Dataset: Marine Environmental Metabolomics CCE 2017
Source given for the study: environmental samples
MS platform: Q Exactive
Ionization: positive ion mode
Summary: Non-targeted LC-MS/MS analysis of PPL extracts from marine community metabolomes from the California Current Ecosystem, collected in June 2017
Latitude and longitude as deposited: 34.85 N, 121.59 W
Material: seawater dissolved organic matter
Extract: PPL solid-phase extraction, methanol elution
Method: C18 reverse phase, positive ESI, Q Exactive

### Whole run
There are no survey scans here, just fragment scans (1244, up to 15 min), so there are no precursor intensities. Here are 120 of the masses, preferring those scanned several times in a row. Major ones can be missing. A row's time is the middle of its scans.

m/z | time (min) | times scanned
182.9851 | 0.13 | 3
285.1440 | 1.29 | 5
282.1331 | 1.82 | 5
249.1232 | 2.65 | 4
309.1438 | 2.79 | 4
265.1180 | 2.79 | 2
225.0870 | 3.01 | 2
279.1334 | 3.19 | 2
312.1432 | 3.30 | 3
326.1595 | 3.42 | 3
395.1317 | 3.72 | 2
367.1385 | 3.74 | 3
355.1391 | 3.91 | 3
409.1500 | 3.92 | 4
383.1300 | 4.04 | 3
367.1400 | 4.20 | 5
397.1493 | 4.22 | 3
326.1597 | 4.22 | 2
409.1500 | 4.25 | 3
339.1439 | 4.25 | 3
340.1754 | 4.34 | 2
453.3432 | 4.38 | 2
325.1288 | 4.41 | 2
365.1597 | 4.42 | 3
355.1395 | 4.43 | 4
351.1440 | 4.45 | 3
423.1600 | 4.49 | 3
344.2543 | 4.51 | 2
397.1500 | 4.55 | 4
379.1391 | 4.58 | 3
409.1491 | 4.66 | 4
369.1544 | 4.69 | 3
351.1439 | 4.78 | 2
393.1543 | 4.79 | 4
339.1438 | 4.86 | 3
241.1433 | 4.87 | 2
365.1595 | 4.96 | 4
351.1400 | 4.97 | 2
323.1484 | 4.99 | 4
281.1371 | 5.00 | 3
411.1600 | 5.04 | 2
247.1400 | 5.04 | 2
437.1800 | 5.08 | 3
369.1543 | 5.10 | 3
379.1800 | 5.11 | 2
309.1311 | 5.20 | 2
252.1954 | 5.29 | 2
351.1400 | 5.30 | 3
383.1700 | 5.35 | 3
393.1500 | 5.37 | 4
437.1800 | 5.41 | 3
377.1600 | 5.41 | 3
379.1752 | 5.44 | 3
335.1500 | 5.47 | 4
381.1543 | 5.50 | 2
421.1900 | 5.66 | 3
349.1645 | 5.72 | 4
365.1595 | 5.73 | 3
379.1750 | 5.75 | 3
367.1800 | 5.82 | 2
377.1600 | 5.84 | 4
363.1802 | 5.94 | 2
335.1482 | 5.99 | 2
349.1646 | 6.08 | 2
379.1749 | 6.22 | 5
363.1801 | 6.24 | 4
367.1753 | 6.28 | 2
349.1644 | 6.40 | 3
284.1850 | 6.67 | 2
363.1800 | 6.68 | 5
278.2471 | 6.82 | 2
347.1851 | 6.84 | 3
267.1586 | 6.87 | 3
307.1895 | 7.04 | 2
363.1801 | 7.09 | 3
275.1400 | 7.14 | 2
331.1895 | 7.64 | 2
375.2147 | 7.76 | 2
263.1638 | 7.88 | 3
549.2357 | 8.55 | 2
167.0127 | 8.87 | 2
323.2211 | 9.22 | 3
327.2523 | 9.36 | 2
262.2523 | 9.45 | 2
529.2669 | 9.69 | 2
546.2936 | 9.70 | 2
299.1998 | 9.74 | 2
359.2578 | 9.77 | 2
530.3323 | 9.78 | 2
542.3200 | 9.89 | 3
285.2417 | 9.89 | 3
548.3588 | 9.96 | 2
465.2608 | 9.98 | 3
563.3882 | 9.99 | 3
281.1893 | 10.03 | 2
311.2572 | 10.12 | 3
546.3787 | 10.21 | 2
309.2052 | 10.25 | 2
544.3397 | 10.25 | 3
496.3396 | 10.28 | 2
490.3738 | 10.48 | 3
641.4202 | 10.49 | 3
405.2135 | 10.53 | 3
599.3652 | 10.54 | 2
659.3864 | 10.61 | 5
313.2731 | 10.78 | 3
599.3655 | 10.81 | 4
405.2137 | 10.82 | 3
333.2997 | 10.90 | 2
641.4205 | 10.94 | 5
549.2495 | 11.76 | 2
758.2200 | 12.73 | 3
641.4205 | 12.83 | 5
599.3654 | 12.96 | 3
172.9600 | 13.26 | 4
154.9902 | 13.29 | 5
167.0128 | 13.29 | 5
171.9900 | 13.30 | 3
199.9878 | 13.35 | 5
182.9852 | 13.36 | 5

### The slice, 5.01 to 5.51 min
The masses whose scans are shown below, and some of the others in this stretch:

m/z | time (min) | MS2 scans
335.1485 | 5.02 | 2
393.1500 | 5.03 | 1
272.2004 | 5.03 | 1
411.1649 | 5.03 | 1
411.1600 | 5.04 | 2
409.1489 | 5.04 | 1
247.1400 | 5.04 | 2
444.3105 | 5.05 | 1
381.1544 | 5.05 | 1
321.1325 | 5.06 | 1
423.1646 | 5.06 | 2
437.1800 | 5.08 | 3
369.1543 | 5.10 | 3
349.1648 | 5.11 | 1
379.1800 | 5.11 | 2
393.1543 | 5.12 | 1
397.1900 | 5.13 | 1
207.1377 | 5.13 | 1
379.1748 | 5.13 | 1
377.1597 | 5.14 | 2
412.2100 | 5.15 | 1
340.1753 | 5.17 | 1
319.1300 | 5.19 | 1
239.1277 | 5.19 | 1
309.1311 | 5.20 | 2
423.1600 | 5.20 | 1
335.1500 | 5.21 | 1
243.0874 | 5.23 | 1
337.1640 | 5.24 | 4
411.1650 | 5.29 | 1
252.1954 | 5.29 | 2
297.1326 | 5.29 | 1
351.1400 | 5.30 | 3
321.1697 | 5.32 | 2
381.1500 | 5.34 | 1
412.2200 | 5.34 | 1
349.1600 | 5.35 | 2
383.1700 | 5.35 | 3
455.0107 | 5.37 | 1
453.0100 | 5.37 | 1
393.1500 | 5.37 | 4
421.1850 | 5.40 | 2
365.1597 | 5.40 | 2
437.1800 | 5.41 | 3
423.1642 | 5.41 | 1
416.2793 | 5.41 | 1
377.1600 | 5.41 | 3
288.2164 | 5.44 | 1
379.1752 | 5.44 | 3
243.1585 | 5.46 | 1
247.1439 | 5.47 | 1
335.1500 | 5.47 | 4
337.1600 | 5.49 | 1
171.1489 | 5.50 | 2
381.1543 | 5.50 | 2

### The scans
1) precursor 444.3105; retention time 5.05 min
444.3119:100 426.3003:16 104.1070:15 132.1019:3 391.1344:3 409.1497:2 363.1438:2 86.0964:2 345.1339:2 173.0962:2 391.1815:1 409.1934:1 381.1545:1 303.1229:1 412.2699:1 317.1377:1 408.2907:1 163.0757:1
Tentative composition C27H42NO4+.
Peak formulas, by exact mass: m/z 444.3119 precursor; m/z 426.3003 C27H40NO3+ (H2O lost); m/z 408.2907 C27H38NO2+ (2 H2O lost); m/z 173.0962 C12H13O+; m/z 163.0757 C10H11O2+; m/z 132.1019 C6H14NO2+; m/z 104.1070 C5H14NO+; m/z 86.0964 C5H12N+

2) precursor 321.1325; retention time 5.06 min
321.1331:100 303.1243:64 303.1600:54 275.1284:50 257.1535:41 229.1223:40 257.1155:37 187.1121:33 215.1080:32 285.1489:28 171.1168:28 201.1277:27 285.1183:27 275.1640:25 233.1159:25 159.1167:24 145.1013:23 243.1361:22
Likely formula C17H20O6 ([M+H]+, ion C17H21O6+).
Peak formulas, by exact mass: m/z 321.1331 precursor; m/z 275.1284 C16H19O4+ (CH2O2 lost); m/z 229.1223 C15H17O2+ (C2H4O4 lost); m/z 201.1277 C14H17O+; m/z 187.1121 C13H15O+; m/z 171.1168 C13H15+; m/z 159.1167 C12H15+

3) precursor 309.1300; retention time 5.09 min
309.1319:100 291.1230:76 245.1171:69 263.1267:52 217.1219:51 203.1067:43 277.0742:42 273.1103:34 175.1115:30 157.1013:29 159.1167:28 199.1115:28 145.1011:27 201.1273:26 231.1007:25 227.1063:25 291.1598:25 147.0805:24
Tentative composition C16H21O6+.
Peak formulas, by exact mass: m/z 309.1319 precursor; m/z 291.1230 C16H19O5+ (H2O lost); m/z 245.1171 C15H17O3+ (CH2O2 + H2O lost); m/z 231.1007 C14H15O3+ (C2H6O3 lost); m/z 227.1063 C15H15O2+; m/z 217.1219 C14H17O2+ (C2H4O4 lost); m/z 203.1067 C13H15O2+; m/z 201.1273 C14H17O+; m/z 199.1115 C14H15O+; m/z 175.1115 C12H15O+; m/z 159.1167 C12H15+; m/z 157.1013 C12H13+; m/z 147.0805 C10H11O+

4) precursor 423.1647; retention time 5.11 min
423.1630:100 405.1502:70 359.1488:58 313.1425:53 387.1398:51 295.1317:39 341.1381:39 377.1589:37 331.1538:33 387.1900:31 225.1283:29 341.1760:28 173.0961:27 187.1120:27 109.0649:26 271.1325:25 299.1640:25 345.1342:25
Likely formula C21H26O9 ([M+H]+, ion C21H27O9+). Likely class: Prenol lipids.
Peak formulas, by exact mass: m/z 423.1630 precursor; m/z 377.1589 C20H25O7+ (CH2O2 lost); m/z 359.1488 C20H23O6+ (CH2O2 + H2O lost); m/z 345.1342 C19H21O6+ (C2H6O3 lost); m/z 341.1381 C20H21O5+; m/z 331.1538 C19H23O5+ (C2H4O4 lost); m/z 313.1425 C19H21O4+; m/z 299.1640 C19H23O3+; m/z 295.1317 C19H19O3+; m/z 271.1325 C17H19O3+; m/z 225.1283 C16H17O+; m/z 187.1120 C13H15O+; m/z 173.0961 C12H13O+; m/z 109.0649 C7H9O+

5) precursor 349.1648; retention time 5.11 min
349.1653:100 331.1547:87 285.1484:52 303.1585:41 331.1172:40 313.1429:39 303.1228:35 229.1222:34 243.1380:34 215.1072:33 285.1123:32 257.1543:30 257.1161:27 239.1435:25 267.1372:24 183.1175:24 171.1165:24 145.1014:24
Likely formula C19H24O6 ([M+H]+, ion C19H25O6+).
Peak formulas, by exact mass: m/z 349.1653 precursor; m/z 331.1547 C19H23O5+ (H2O lost); m/z 313.1429 C19H21O4+ (2 H2O lost); m/z 303.1585 C18H23O4+ (CH2O2 lost); m/z 303.1228 C17H19O5+ (C2H6O lost); m/z 285.1484 C18H21O3+ (CH2O2 + H2O lost); m/z 285.1123 C17H17O4+; m/z 267.1372 C18H19O2+; m/z 257.1543 C17H21O2+ (C2H4O4 lost); m/z 243.1380 C16H19O2+; m/z 239.1435 C17H19O+; m/z 229.1222 C15H17O2+; m/z 215.1072 C14H15O2+; m/z 183.1175 C14H15+; m/z 171.1165 C13H15+

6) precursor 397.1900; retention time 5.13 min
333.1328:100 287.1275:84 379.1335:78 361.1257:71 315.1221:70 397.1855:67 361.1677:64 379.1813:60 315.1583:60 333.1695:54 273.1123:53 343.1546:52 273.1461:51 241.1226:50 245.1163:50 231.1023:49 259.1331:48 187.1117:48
Likely calcium adduct ion: CaC16H36NO5Cl+.

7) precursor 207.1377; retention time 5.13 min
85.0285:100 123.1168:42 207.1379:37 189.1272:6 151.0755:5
Composition C13H19O2+; not identified further.
Peak formulas, by exact mass: m/z 207.1379 precursor; m/z 189.1272 C13H17O+ (H2O lost); m/z 151.0755 C9H11O2+ (C4H8 lost); m/z 123.1168 C9H15+ (C4H4O2 lost); m/z 85.0285 C4H5O2+

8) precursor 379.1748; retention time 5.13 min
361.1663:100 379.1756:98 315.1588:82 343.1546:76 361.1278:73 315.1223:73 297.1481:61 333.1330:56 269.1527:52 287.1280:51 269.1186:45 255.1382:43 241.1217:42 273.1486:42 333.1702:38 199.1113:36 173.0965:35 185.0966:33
Losses from the precursor: 2 H2O to 343.1546, CH2O2 to 333.1702, C2H6O to 333.1330, CH2O2 + H2O to 315.1588.

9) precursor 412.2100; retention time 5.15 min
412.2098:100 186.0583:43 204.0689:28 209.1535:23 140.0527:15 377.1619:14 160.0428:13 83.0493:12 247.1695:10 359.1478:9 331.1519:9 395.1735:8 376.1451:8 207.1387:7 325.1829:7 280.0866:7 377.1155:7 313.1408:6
By mass alone: 83.0493 C5H7O+.

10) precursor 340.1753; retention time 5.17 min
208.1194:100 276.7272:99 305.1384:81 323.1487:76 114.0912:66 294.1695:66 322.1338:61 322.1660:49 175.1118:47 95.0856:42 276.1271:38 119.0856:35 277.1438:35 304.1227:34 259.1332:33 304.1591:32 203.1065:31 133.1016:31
Composition C17H26NO6+; not identified further.
Peak formulas, by exact mass: m/z 323.1487 C17H23O6+ (NH3 lost); m/z 322.1660 C17H24NO5+ (H2O lost); m/z 305.1384 C17H21O5+ (H2O + NH3 lost); m/z 294.1695 C16H24NO4+ (CH2O2 lost); m/z 277.1438 C16H21O4+ (CH5NO2 lost); m/z 259.1332 C16H19O3+; m/z 203.1065 C13H15O2+; m/z 175.1118 C12H15O+; m/z 119.0856 C9H11+; m/z 95.0856 C7H11+

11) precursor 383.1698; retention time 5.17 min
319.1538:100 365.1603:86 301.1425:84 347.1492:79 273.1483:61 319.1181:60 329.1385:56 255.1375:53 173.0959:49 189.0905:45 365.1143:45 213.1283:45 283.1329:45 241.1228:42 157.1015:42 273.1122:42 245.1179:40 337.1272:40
Likely formula C19H26O8 ([M+H]+, ion C19H27O8+).
Peak formulas, by exact mass: m/z 365.1603 C19H25O7+ (H2O lost); m/z 347.1492 C19H23O6+ (2 H2O lost); m/z 337.1272 C17H21O7+ (C2H6O lost); m/z 329.1385 C19H21O5+ (3 H2O lost); m/z 319.1538 C18H23O5+ (CH2O2 + H2O lost); m/z 319.1181 C17H19O6+; m/z 301.1425 C18H21O4+; m/z 283.1329 C18H19O3+; m/z 273.1483 C17H21O3+; m/z 273.1122 C16H17O4+; m/z 255.1375 C17H19O2+; m/z 245.1179 C15H17O3+; m/z 241.1228 C16H17O2+; m/z 213.1283 C15H17O+; m/z 189.0905 C12H13O2+; m/z 173.0959 C12H13O+; m/z 157.1015 C12H13+

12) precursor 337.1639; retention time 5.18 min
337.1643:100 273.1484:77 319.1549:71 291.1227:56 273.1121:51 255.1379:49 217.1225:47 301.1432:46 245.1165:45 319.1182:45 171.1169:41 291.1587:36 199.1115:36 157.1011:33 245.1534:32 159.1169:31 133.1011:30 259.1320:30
Composition C18H25O6+; not identified further.
Peak formulas, by exact mass: m/z 337.1643 precursor; m/z 319.1549 C18H23O5+ (H2O lost); m/z 301.1432 C18H21O4+ (2 H2O lost); m/z 291.1587 C17H23O4+ (CH2O2 lost); m/z 291.1227 C16H19O5+ (C2H6O lost); m/z 273.1484 C17H21O3+ (CH2O2 + H2O lost); m/z 273.1121 C16H17O4+; m/z 259.1320 C16H19O3+ (C2H6O3 lost); m/z 255.1379 C17H19O2+; m/z 245.1534 C16H21O2+ (C2H4O4 lost); m/z 245.1165 C15H17O3+ (C3H8O3 lost); m/z 217.1225 C14H17O2+; m/z 199.1115 C14H15O+; m/z 171.1169 C13H15+; m/z 159.1169 C12H15+; m/z 157.1011 C12H13+

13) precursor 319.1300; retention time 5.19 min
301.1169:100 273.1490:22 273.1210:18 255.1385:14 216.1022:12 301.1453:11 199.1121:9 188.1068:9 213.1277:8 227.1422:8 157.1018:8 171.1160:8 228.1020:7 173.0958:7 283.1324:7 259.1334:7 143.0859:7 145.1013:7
Likely calcium adduct ion: CaC13H24N2O3Na+.

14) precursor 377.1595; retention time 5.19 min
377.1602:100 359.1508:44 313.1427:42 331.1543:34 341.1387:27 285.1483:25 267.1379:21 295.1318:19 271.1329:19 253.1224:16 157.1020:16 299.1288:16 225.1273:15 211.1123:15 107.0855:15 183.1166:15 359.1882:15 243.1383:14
Composition C20H25O7+; not identified further.
Peak formulas, by exact mass: m/z 377.1602 precursor; m/z 341.1387 C20H21O5+ (2 H2O lost); m/z 331.1543 C19H23O5+ (CH2O2 lost); m/z 313.1427 C19H21O4+ (CH2O2 + H2O lost); m/z 299.1288 C18H19O4+ (C2H6O3 lost); m/z 295.1318 C19H19O3+; m/z 285.1483 C18H21O3+ (C2H4O4 lost); m/z 271.1329 C17H19O3+; m/z 267.1379 C18H19O2+; m/z 253.1224 C17H17O2+; m/z 243.1383 C16H19O2+; m/z 225.1273 C16H17O+; m/z 211.1123 C15H15O+; m/z 183.1166 C14H15+; m/z 157.1020 C12H13+; m/z 107.0855 C8H11+

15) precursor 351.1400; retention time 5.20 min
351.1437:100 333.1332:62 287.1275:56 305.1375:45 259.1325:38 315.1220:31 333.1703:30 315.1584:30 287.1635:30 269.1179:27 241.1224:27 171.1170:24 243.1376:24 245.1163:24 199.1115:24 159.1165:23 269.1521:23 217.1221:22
By mass alone: 171.1170 C13H15+, 159.1165 C12H15+.

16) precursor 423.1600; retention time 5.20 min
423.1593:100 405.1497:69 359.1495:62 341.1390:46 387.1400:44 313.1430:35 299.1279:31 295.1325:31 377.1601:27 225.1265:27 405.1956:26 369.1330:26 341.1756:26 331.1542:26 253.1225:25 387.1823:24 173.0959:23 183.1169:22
Likely calcium adduct ion: CaC16H33NO7S+. A better scan would help confirm this.

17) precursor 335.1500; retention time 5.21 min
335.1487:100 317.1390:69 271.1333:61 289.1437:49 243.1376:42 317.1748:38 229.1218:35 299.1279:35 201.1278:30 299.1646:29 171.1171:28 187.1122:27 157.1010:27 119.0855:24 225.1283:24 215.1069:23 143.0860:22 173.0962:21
Likely formula C18H22O6 ([M+H]+, ion C18H23O6+).
Peak formulas, by exact mass: m/z 335.1487 precursor; m/z 317.1390 C18H21O5+ (H2O lost); m/z 299.1279 C18H19O4+ (2 H2O lost); m/z 289.1437 C17H21O4+ (CH2O2 lost); m/z 271.1333 C17H19O3+ (CH2O2 + H2O lost); m/z 243.1376 C16H19O2+ (C2H4O4 lost); m/z 229.1218 C15H17O2+; m/z 225.1283 C16H17O+; m/z 215.1069 C14H15O2+; m/z 201.1278 C14H17O+; m/z 187.1122 C13H15O+; m/z 173.0962 C12H13O+; m/z 171.1171 C13H15+; m/z 157.1010 C12H13+; m/z 143.0860 C11H11+; m/z 119.0855 C9H11+

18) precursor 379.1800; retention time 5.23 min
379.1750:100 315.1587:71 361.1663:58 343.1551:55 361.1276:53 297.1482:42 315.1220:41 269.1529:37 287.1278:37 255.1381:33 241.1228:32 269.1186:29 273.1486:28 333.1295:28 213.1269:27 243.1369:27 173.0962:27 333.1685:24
Likely calcium adduct ion: CaC16H34NO4Cl+.

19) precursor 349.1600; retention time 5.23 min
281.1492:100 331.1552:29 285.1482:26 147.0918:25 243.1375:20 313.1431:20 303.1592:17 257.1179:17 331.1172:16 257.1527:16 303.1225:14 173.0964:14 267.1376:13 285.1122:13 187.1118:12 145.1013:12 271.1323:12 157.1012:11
By mass alone: 157.1012 C12H13+, 147.0918 C9H11N2+.

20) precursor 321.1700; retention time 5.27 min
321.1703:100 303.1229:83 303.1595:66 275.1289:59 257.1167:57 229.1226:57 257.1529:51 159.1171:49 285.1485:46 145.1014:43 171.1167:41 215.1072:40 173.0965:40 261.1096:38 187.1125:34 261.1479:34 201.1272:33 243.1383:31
Likely formula C18H24O5 ([M+H]+, ion C18H25O5+).
Peak formulas, by exact mass: m/z 321.1703 precursor; m/z 303.1595 C18H23O4+ (H2O lost); m/z 285.1485 C18H21O3+ (2 H2O lost); m/z 275.1289 C16H19O4+ (C2H6O lost); m/z 261.1479 C16H21O3+ (C2H4O2 lost); m/z 257.1529 C17H21O2+ (CH2O2 + H2O lost); m/z 257.1167 C16H17O3+; m/z 243.1383 C16H19O2+ (C2H6O3 lost); m/z 229.1226 C15H17O2+ (C3H8O3 lost); m/z 215.1072 C14H15O2+; m/z 201.1272 C14H17O+; m/z 187.1125 C13H15O+; m/z 173.0965 C12H13O+; m/z 171.1167 C13H15+; m/z 159.1171 C12H15+

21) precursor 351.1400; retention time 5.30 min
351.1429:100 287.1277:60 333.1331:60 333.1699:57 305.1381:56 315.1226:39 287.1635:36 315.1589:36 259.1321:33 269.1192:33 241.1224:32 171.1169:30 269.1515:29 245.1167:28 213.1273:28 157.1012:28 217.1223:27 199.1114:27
Likely calcium adduct ion: CaC18H28O2Cl+.

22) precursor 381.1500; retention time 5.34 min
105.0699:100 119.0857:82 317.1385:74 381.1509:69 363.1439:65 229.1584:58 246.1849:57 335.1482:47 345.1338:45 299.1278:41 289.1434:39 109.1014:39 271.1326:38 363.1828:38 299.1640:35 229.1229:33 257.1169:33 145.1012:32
By mass alone: 119.0857 C9H11+, 109.1014 C8H13+, 105.0699 C8H9+.

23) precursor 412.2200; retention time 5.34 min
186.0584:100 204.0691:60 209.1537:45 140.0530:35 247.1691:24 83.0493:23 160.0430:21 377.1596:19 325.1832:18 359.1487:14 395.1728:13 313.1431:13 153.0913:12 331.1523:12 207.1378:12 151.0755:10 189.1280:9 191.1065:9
By mass alone: 153.0913 C9H13O2+, 83.0493 C5H7O+.

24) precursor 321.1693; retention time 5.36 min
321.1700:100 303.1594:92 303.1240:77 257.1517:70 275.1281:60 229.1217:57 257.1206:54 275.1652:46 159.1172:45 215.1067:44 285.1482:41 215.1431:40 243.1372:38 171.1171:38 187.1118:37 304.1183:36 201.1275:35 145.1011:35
Likely formula C18H24O5 ([M+H]+, ion C18H25O5+).
Peak formulas, by exact mass: m/z 321.1700 precursor; m/z 303.1594 C18H23O4+ (H2O lost); m/z 285.1482 C18H21O3+ (2 H2O lost); m/z 275.1652 C17H23O3+ (CH2O2 lost); m/z 275.1281 C16H19O4+ (C2H6O lost); m/z 243.1372 C16H19O2+ (C2H6O3 lost); m/z 229.1217 C15H17O2+ (C3H8O3 lost); m/z 215.1431 C15H19O+; m/z 215.1067 C14H15O2+; m/z 201.1275 C14H17O+; m/z 187.1118 C13H15O+; m/z 171.1171 C13H15+; m/z 159.1172 C12H15+

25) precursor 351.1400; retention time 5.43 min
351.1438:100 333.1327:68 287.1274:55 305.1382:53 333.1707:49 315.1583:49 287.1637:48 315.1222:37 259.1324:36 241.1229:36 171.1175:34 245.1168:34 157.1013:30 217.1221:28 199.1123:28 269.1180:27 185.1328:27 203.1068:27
Likely calcium adduct ion: CaC18H28O2Cl+.

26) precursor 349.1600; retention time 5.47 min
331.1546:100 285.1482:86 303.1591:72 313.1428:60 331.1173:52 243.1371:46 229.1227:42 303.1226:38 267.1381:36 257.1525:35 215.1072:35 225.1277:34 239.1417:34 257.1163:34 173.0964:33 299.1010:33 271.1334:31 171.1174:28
By mass alone: 171.1174 C13H15+.

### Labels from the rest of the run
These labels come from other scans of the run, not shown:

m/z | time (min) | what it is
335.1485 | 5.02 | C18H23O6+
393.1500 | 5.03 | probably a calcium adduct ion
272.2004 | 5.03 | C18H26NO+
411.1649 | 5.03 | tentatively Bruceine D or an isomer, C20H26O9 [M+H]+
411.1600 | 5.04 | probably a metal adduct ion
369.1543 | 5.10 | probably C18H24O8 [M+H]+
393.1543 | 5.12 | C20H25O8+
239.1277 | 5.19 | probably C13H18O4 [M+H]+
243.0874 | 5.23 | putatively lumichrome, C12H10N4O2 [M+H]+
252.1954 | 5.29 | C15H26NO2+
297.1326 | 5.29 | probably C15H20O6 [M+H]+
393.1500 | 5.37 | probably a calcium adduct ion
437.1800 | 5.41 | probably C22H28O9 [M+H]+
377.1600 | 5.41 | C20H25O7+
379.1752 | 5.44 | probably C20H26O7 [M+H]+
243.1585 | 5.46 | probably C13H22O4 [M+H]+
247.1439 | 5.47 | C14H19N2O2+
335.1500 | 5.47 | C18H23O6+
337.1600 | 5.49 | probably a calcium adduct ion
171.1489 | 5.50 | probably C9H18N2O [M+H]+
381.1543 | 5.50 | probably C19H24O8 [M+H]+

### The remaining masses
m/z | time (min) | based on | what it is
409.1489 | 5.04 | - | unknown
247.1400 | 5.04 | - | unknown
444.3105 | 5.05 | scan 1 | tentatively C27H42NO4+
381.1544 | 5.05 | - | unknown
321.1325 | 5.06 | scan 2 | probably C17H20O6 [M+H]+
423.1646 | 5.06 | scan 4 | probably C21H26O9 [M+H]+
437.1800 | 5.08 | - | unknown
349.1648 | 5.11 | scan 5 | probably C19H24O6 [M+H]+
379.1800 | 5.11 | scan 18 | probably a calcium adduct ion
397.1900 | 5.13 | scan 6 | probably a calcium adduct ion
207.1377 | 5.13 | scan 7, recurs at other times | C13H19O2+ (perhaps background, or a peak's tail)
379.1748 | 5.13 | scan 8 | unknown
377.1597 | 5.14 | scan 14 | C20H25O7+
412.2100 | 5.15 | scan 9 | unknown
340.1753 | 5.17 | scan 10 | C17H26NO6+
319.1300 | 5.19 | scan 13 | probably a calcium adduct ion
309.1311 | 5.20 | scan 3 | tentatively C16H21O6+
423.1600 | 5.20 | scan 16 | probably a calcium adduct ion
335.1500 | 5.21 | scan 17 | probably C18H22O6 [M+H]+
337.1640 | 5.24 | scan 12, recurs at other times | C18H25O6+ (perhaps background, or a peak's tail)
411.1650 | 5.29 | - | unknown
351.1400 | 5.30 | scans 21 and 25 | probably a calcium adduct ion
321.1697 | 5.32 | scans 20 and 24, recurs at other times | probably C18H24O5 [M+H]+ (perhaps background, or a peak's tail)
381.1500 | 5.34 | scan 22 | unknown
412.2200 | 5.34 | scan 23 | unknown
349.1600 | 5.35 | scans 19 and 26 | unknown
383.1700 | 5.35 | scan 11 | probably C19H26O8 [M+H]+
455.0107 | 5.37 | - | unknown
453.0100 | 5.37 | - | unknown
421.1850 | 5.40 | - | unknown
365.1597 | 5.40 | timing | probably [M+H-H2O]+ of the molecule that gives 383.1700 (C19H26O8)
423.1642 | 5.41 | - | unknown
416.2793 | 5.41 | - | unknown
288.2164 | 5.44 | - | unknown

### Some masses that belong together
- At 5.35 min, 2 masses probably come from one molecule, C19H26O8: 383.1700 [M+H]+ and 365.1597 [M+H-H2O]+.